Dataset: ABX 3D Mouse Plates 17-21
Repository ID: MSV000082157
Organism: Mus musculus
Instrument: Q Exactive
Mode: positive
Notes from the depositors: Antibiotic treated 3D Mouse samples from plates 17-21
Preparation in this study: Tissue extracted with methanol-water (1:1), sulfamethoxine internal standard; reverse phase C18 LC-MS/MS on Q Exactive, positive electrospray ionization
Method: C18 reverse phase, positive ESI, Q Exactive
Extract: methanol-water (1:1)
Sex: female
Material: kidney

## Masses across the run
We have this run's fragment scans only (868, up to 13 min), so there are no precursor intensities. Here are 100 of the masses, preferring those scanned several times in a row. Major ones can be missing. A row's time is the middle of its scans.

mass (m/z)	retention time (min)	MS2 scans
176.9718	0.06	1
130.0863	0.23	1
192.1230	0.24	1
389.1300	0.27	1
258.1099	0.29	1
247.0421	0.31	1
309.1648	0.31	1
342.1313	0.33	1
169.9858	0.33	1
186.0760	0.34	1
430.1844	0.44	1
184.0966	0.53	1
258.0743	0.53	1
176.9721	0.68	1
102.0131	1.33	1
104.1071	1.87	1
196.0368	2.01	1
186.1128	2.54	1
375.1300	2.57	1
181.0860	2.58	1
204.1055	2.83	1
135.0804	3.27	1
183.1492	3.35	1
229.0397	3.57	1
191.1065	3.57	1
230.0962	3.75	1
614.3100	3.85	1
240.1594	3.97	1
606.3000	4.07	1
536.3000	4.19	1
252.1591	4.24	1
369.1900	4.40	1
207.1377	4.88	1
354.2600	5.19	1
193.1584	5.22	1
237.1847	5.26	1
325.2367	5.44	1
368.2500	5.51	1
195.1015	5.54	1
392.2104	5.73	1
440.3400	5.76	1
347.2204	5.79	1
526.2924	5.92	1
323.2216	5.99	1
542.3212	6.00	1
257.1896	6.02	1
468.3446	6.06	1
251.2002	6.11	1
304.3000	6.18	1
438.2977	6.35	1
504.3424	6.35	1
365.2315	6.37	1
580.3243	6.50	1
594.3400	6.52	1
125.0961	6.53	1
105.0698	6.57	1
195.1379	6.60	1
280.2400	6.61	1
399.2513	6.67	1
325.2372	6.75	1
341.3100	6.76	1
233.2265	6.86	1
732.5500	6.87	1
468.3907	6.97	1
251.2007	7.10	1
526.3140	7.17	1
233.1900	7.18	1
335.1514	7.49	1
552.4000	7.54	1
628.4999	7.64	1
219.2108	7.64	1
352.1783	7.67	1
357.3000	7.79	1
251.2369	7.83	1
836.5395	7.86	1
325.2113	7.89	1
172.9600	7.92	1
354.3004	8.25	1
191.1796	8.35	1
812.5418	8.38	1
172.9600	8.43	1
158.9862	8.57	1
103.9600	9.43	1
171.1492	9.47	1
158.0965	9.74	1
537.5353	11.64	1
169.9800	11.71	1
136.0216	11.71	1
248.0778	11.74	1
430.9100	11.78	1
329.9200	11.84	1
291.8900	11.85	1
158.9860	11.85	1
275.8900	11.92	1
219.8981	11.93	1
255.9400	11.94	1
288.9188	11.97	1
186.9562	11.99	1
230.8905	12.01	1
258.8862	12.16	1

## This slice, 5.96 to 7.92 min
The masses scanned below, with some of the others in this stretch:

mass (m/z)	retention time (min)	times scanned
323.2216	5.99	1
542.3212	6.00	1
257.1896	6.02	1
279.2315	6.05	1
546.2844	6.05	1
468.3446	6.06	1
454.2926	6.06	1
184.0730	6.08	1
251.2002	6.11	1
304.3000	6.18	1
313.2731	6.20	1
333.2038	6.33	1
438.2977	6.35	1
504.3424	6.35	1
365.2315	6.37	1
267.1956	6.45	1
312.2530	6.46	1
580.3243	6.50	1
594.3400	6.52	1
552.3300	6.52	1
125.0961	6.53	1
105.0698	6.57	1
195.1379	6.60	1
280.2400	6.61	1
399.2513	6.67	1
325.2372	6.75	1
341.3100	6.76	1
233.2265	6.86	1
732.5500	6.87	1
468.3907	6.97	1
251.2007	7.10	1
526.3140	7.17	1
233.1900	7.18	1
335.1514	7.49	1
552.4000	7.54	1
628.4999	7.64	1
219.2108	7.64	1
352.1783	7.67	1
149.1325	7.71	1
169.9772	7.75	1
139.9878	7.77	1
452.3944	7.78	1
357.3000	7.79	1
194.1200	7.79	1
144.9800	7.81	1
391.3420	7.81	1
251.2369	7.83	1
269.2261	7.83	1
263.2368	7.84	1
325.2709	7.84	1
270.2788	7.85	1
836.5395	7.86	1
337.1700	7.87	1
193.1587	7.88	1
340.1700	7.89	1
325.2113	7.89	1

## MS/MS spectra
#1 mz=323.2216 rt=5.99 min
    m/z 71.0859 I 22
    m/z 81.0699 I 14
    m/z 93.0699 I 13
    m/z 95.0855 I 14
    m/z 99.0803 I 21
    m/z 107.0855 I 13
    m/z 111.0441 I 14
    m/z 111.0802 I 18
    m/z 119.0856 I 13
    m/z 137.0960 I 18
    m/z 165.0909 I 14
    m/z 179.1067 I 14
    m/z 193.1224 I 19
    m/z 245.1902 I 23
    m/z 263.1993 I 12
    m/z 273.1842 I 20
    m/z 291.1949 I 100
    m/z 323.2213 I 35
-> Ion formula C19H31O4+; adduct and structure open. (p = 1.00).
Fragment ions: m/z 71.0859 C5H11+ | m/z 81.0699 C6H9+ | m/z 93.0699 C7H9+ | m/z 95.0855 C7H11+ | m/z 99.0803 C6H11O+ | m/z 107.0855 C8H11+ | m/z 111.0441 C6H7O2+ | m/z 111.0802 C7H11O+ | m/z 119.0856 C9H11+ | m/z 137.0960 C9H13O+ | m/z 165.0909 C10H13O2+ | m/z 179.1067 C11H15O2+ | m/z 193.1224 C12H17O2+ | m/z 245.1902 C17H25O+ | m/z 273.1842 C18H25O2+ | m/z 291.1949 C18H27O3+ | m/z 323.2213 C19H31O4+ precursor

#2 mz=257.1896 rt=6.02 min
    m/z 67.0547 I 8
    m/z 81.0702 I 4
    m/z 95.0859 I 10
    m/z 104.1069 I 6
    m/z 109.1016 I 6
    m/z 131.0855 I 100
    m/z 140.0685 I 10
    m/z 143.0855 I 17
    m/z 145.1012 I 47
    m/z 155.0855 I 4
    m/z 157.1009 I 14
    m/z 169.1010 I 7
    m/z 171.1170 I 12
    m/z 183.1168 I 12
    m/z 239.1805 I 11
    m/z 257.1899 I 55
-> Ion formula C18H25O+; adduct and structure open. (p = 0.99).
Fragment ions: m/z 67.0547 C5H7+ | m/z 81.0702 C6H9+ | m/z 95.0859 C7H11+ | m/z 109.1016 C8H13+ | m/z 131.0855 C10H11+ | m/z 143.0855 C11H11+ | m/z 145.1012 C11H13+ | m/z 155.0855 C12H11+ | m/z 157.1009 C12H13+ | m/z 169.1010 C13H13+ | m/z 171.1170 C13H15+ | m/z 183.1168 C14H15+ | m/z 257.1899 C18H25O+ precursor

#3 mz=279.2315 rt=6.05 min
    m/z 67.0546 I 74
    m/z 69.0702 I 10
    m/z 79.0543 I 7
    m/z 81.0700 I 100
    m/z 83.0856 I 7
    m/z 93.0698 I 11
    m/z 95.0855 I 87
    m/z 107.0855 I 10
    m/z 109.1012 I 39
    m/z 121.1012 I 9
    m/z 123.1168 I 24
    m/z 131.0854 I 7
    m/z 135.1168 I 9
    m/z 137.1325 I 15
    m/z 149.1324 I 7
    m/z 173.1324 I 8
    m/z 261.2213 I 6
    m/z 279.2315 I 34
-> Ion formula C18H31O2+; adduct and structure open. (p = 1.00). Likely class: Fatty Acyls.
Fragment ions: m/z 67.0546 C5H7+ | m/z 69.0702 C5H9+ | m/z 79.0543 C6H7+ | m/z 81.0700 C6H9+ | m/z 83.0856 C6H11+ | m/z 93.0698 C7H9+ | m/z 95.0855 C7H11+ | m/z 107.0855 C8H11+ | m/z 109.1012 C8H13+ | m/z 121.1012 C9H13+ | m/z 123.1168 C9H15+ | m/z 131.0854 C10H11+ | m/z 135.1168 C10H15+ | m/z 137.1325 C10H17+ | m/z 149.1324 C11H17+ | m/z 261.2213 C18H29O+ | m/z 279.2315 C18H31O2+ precursor

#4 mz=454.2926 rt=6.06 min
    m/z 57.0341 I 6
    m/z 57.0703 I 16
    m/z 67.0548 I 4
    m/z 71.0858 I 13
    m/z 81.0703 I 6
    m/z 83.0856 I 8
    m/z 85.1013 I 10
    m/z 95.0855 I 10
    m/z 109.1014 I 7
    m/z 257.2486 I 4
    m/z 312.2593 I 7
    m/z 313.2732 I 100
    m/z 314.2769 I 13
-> Level 3: LPE 16:0 | C21H44NO7P | [M+H]+.
Fragment ions: m/z 57.0341 C3H5O+ | m/z 57.0703 C4H9+ | m/z 67.0548 C5H7+ | m/z 71.0858 C5H11+ | m/z 81.0703 C6H9+ | m/z 83.0856 C6H11+ | m/z 85.1013 C6H13+ | m/z 95.0855 C7H11+ | m/z 109.1014 C8H13+ | m/z 257.2486 C16H33O2+ | m/z 313.2732 C19H37O3+

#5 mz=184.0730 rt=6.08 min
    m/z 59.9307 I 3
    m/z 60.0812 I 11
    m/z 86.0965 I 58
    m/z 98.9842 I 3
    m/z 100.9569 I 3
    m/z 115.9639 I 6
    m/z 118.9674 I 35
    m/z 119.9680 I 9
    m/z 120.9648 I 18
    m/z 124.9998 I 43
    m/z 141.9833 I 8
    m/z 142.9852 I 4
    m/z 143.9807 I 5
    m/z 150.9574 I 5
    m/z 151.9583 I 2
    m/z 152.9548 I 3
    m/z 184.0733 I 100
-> Phosphocholine, C[N+](C)(C)CCOP(=O)([O-])O; C5H15NO4P, [M]+. No standard was run. (p = 0.95). Likely class: Organonitrogen compounds.
Structure candidates for C5H14NO4P [M]+, most likely first: Phosphocholine, C[N+](C)(C)CCOP(=O)([O-])O 0.95 | not listed 0.05
Fragment ions: m/z 60.0812 C3H10N+ protonated trimethylamine | m/z 86.0965 C5H12N+ | m/z 98.9842 H4O4P+ | m/z 124.9998 C2H6O4P+ | m/z 184.0733 C5H15NO4P+ precursor

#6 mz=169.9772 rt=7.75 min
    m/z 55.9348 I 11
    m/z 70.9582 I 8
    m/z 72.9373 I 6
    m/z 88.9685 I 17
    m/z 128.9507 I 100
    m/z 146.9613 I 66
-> Likely inorganic or metal-containing ion. (p = 0.80)

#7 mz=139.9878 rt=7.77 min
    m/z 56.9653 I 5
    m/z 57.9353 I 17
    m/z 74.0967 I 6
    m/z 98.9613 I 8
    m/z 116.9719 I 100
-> Likely inorganic or metal-containing ion. A better scan would help confirm this. (p = 0.78)

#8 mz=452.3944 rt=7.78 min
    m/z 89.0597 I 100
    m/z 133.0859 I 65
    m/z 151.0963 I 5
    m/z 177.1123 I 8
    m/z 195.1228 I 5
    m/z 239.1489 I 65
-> [M+NH4]+ of C24H50O6; probably CCCCCCCCCCCCCCOCCOCCOCCOCCOCCO or a near isomer. (p = 0.75). Likely class: Organooxygen compounds.
Fragment ions: m/z 151.0963 C6H15O4+ | m/z 195.1228 C8H19O5+ | m/z 239.1489 C10H23O6+

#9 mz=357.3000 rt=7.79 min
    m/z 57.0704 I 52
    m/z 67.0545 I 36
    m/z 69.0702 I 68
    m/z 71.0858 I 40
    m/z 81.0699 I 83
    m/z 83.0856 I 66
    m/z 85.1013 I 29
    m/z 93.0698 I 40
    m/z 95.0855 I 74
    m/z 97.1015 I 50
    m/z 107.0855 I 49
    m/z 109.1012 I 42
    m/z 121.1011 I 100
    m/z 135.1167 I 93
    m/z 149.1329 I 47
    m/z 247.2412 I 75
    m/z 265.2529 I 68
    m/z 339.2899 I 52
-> Tentatively the lipid MG 18:1 (C21H40O4, [M+H]+). (p = 0.51).
Fragment ions: m/z 57.0704 C4H9+ | m/z 67.0545 C5H7+ | m/z 69.0702 C5H9+ | m/z 71.0858 C5H11+ | m/z 81.0699 C6H9+ | m/z 83.0856 C6H11+ | m/z 85.1013 C6H13+ | m/z 93.0698 C7H9+ | m/z 95.0855 C7H11+ | m/z 97.1015 C7H13+ | m/z 107.0855 C8H11+ | m/z 109.1012 C8H13+ | m/z 121.1011 C9H13+ | m/z 135.1167 C10H15+ | m/z 149.1329 C11H17+ | m/z 247.2412 C18H31+ | m/z 265.2529 C18H33O+ | m/z 339.2899 C21H39O3+

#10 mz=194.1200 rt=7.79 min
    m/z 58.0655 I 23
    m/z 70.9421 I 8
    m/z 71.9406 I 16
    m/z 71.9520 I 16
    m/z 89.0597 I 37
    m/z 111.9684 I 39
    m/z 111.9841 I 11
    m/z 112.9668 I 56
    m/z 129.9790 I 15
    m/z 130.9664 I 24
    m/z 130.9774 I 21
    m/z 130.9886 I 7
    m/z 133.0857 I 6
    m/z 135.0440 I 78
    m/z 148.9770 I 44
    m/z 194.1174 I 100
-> Ion C11H16NO2+, likely [M+H]+ of C11H15NO2; structure open. Some main peaks are unassigned, so the spectrum may be mixed.

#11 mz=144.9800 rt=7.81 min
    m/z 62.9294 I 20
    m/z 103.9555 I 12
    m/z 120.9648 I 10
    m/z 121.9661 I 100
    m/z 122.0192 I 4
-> Likely inorganic or metal-containing ion. (p = 0.80)

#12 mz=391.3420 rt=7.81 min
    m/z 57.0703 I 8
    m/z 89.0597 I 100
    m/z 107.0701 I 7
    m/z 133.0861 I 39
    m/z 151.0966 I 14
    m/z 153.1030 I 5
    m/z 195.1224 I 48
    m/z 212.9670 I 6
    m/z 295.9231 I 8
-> [M+H]+ of C22H46O5; probably 2-[2-[2-(2-tetradecoxyethoxy)ethoxy]ethoxy]ethanol, CCCCCCCCCCCCCCOCCOCCOCCOCCO or a near isomer. (p = 0.72). Likely class: Organooxygen compounds.
Fragment ions: m/z 57.0703 C4H9+ | m/z 107.0701 C4H11O3+ | m/z 151.0966 C6H15O4+ | m/z 195.1224 C8H19O5+

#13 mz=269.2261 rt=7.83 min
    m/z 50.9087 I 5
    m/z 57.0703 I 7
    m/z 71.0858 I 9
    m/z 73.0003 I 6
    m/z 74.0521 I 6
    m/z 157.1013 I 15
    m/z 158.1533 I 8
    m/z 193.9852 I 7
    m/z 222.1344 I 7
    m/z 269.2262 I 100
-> Best ion formula, uncertain: C20H29+.

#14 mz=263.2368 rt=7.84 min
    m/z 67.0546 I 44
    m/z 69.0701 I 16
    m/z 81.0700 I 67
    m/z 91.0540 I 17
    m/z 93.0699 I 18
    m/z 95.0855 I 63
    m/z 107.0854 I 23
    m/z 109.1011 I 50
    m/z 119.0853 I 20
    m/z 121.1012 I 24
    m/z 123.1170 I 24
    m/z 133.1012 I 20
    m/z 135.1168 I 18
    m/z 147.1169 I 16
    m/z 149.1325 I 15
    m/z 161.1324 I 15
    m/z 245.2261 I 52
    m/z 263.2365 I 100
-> Ion formula C18H31O+; adduct and structure open. (p = 1.00). Likely class: Fatty Acyls.
Fragment ions: m/z 67.0546 C5H7+ | m/z 69.0701 C5H9+ | m/z 81.0700 C6H9+ | m/z 91.0540 C7H7+ | m/z 93.0699 C7H9+ | m/z 95.0855 C7H11+ | m/z 107.0854 C8H11+ | m/z 109.1011 C8H13+ | m/z 119.0853 C9H11+ | m/z 121.1012 C9H13+ | m/z 123.1170 C9H15+ | m/z 133.1012 C10H13+ | m/z 135.1168 C10H15+ | m/z 147.1169 C11H15+ | m/z 149.1325 C11H17+ | m/z 161.1324 C12H17+ | m/z 245.2261 C18H29+ | m/z 263.2365 C18H31O+ precursor

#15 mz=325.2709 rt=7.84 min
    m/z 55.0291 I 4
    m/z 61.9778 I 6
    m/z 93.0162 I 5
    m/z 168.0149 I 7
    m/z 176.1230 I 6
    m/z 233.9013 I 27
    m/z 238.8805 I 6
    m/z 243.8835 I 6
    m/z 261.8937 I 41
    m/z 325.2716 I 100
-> Best ion formula, uncertain: C18H38NaO3+. Another ion of the same compound would help confirm this.

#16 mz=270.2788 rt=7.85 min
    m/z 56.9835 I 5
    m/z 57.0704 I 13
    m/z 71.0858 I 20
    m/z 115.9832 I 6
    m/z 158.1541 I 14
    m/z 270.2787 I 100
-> Ion C17H36NO+, likely [M+H]+ of C17H35NO; structure open. (p = 0.86).
Structure candidates for C17H35NO [M+H]+, most likely first: N-octylnonanamide, CCCCCCCCNC(=O)CCCCCCCC 0.11 | 7-methyl-N-octyloctanamide, CCCCCCCCNC(=O)CCCCCC(C)C 0.08 | not listed 0.81
Fragment ions: m/z 57.0704 C4H9+ | m/z 71.0858 C5H11+ | m/z 158.1541 C9H20NO+ | m/z 270.2787 C17H36NO+ precursor

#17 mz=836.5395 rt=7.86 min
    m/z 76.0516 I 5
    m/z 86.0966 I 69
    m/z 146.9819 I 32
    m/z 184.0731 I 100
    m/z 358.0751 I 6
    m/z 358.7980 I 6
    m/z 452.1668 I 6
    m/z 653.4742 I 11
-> Best ion formula, uncertain: C46H79NO10P+. A better scan would help confirm this. (p = 0.56).
Fragment ions: m/z 86.0966 C5H12N+ | m/z 184.0731 C5H15NO4P+ | m/z 452.1668 C18H31NO10P+ | m/z 653.4742 C34H70O9P+

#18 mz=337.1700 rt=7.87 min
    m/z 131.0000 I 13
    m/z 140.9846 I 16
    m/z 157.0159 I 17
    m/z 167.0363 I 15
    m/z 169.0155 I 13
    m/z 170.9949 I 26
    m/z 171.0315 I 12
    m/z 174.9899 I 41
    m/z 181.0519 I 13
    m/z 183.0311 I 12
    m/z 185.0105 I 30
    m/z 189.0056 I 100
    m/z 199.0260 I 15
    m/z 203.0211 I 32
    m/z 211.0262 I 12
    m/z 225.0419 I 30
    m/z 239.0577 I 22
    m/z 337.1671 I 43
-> Reads as nickel adduct ion (NiC15H35O2S+). (p = 0.66)

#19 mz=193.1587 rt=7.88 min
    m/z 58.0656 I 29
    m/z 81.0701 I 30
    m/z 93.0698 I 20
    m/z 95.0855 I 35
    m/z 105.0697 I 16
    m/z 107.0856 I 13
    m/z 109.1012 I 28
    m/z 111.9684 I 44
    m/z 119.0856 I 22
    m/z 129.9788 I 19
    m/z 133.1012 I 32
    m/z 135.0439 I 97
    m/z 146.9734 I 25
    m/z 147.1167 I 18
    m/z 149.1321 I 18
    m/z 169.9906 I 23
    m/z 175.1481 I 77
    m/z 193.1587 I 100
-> Ion C13H21O+, likely [M+H]+ of C13H20O; structure open. (p = 0.79).
Fragment ions: m/z 81.0701 C6H9+ | m/z 93.0698 C7H9+ | m/z 95.0855 C7H11+ | m/z 105.0697 C8H9+ | m/z 107.0856 C8H11+ | m/z 109.1012 C8H13+ | m/z 119.0856 C9H11+ | m/z 133.1012 C10H13+ | m/z 147.1167 C11H15+ | m/z 149.1321 C11H17+ | m/z 175.1481 C13H19+ | m/z 193.1587 C13H21O+ precursor

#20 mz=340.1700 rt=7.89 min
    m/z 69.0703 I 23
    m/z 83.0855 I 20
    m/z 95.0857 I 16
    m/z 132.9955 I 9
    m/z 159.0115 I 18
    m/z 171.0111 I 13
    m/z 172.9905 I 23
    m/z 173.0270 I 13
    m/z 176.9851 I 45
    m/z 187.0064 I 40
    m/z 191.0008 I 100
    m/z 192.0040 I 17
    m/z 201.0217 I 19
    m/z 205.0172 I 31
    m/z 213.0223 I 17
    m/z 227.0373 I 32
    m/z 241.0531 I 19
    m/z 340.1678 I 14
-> By mass alone: 95.0857 C7H11+, 83.0855 C6H11+, 69.0703 C5H9+. Formula: undetermined. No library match.

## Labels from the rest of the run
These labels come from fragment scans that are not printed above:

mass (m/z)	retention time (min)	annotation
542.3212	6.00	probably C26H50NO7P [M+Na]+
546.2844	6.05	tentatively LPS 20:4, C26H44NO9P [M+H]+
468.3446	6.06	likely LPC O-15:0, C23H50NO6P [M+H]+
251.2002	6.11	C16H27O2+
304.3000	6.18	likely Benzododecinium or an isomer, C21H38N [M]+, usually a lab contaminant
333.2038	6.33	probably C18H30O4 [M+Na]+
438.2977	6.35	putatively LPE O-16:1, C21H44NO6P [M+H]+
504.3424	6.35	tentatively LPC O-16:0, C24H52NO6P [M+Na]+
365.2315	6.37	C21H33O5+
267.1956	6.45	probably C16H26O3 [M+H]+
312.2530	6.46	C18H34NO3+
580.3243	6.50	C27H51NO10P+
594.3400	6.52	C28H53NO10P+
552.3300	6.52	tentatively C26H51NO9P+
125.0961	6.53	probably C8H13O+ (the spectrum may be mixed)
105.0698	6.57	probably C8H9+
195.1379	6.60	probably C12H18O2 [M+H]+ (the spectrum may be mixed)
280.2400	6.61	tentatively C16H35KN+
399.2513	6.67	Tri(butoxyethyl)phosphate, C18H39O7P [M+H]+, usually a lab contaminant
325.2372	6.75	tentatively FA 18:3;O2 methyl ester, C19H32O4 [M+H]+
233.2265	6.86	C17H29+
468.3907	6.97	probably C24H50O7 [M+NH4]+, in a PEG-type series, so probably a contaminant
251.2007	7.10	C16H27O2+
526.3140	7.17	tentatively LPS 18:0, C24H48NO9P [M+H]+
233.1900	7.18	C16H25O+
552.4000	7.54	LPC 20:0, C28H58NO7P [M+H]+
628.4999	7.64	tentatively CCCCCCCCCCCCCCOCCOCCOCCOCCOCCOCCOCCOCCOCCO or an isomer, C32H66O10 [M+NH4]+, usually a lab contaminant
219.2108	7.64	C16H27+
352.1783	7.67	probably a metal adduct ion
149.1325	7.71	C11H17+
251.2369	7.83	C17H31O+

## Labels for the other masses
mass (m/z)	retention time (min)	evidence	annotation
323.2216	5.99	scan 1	C19H31O4+
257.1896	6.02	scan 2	C18H25O+
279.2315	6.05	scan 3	C18H31O2+
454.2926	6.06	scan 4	LPE 16:0, C21H44NO7P [M+H]+
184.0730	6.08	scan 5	Phosphocholine, C5H15NO4P [M]+
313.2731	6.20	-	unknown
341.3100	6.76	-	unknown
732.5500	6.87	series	likely an ethoxylated polymer, in a series 44.026 Da apart in neutral mass
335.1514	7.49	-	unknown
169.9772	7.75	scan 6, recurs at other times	probably an inorganic or metal-containing ion (perhaps background, or a peak's tail)
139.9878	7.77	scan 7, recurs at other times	probably an inorganic or metal-containing ion (perhaps background, or a peak's tail)
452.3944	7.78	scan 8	likely CCCCCCCCCCCCCCOCCOCCOCCOCCOCCO or an isomer, C24H50O6 [M+NH4]+, usually a lab contaminant
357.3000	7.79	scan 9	tentatively MG 18:1, C21H40O4 [M+H]+
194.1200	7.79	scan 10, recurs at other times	probably C11H15NO2 [M+H]+ (the spectrum may be mixed) (perhaps background, or a peak's tail)
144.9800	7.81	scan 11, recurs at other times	probably an inorganic or metal-containing ion (perhaps background, or a peak's tail)
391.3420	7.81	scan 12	likely 2-[2-[2-(2-tetradecoxyethoxy)ethoxy]ethoxy]ethanol or an isomer, C22H46O5 [M+H]+, usually a lab contaminant
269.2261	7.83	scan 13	tentatively C20H29+
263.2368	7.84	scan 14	C18H31O+
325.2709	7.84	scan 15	tentatively C18H38NaO3+
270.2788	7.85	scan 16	probably C17H35NO [M+H]+
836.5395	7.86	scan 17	tentatively C46H79NO10P+
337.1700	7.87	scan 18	probably a nickel adduct ion
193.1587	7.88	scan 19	probably C13H20O [M+H]+
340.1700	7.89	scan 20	unknown
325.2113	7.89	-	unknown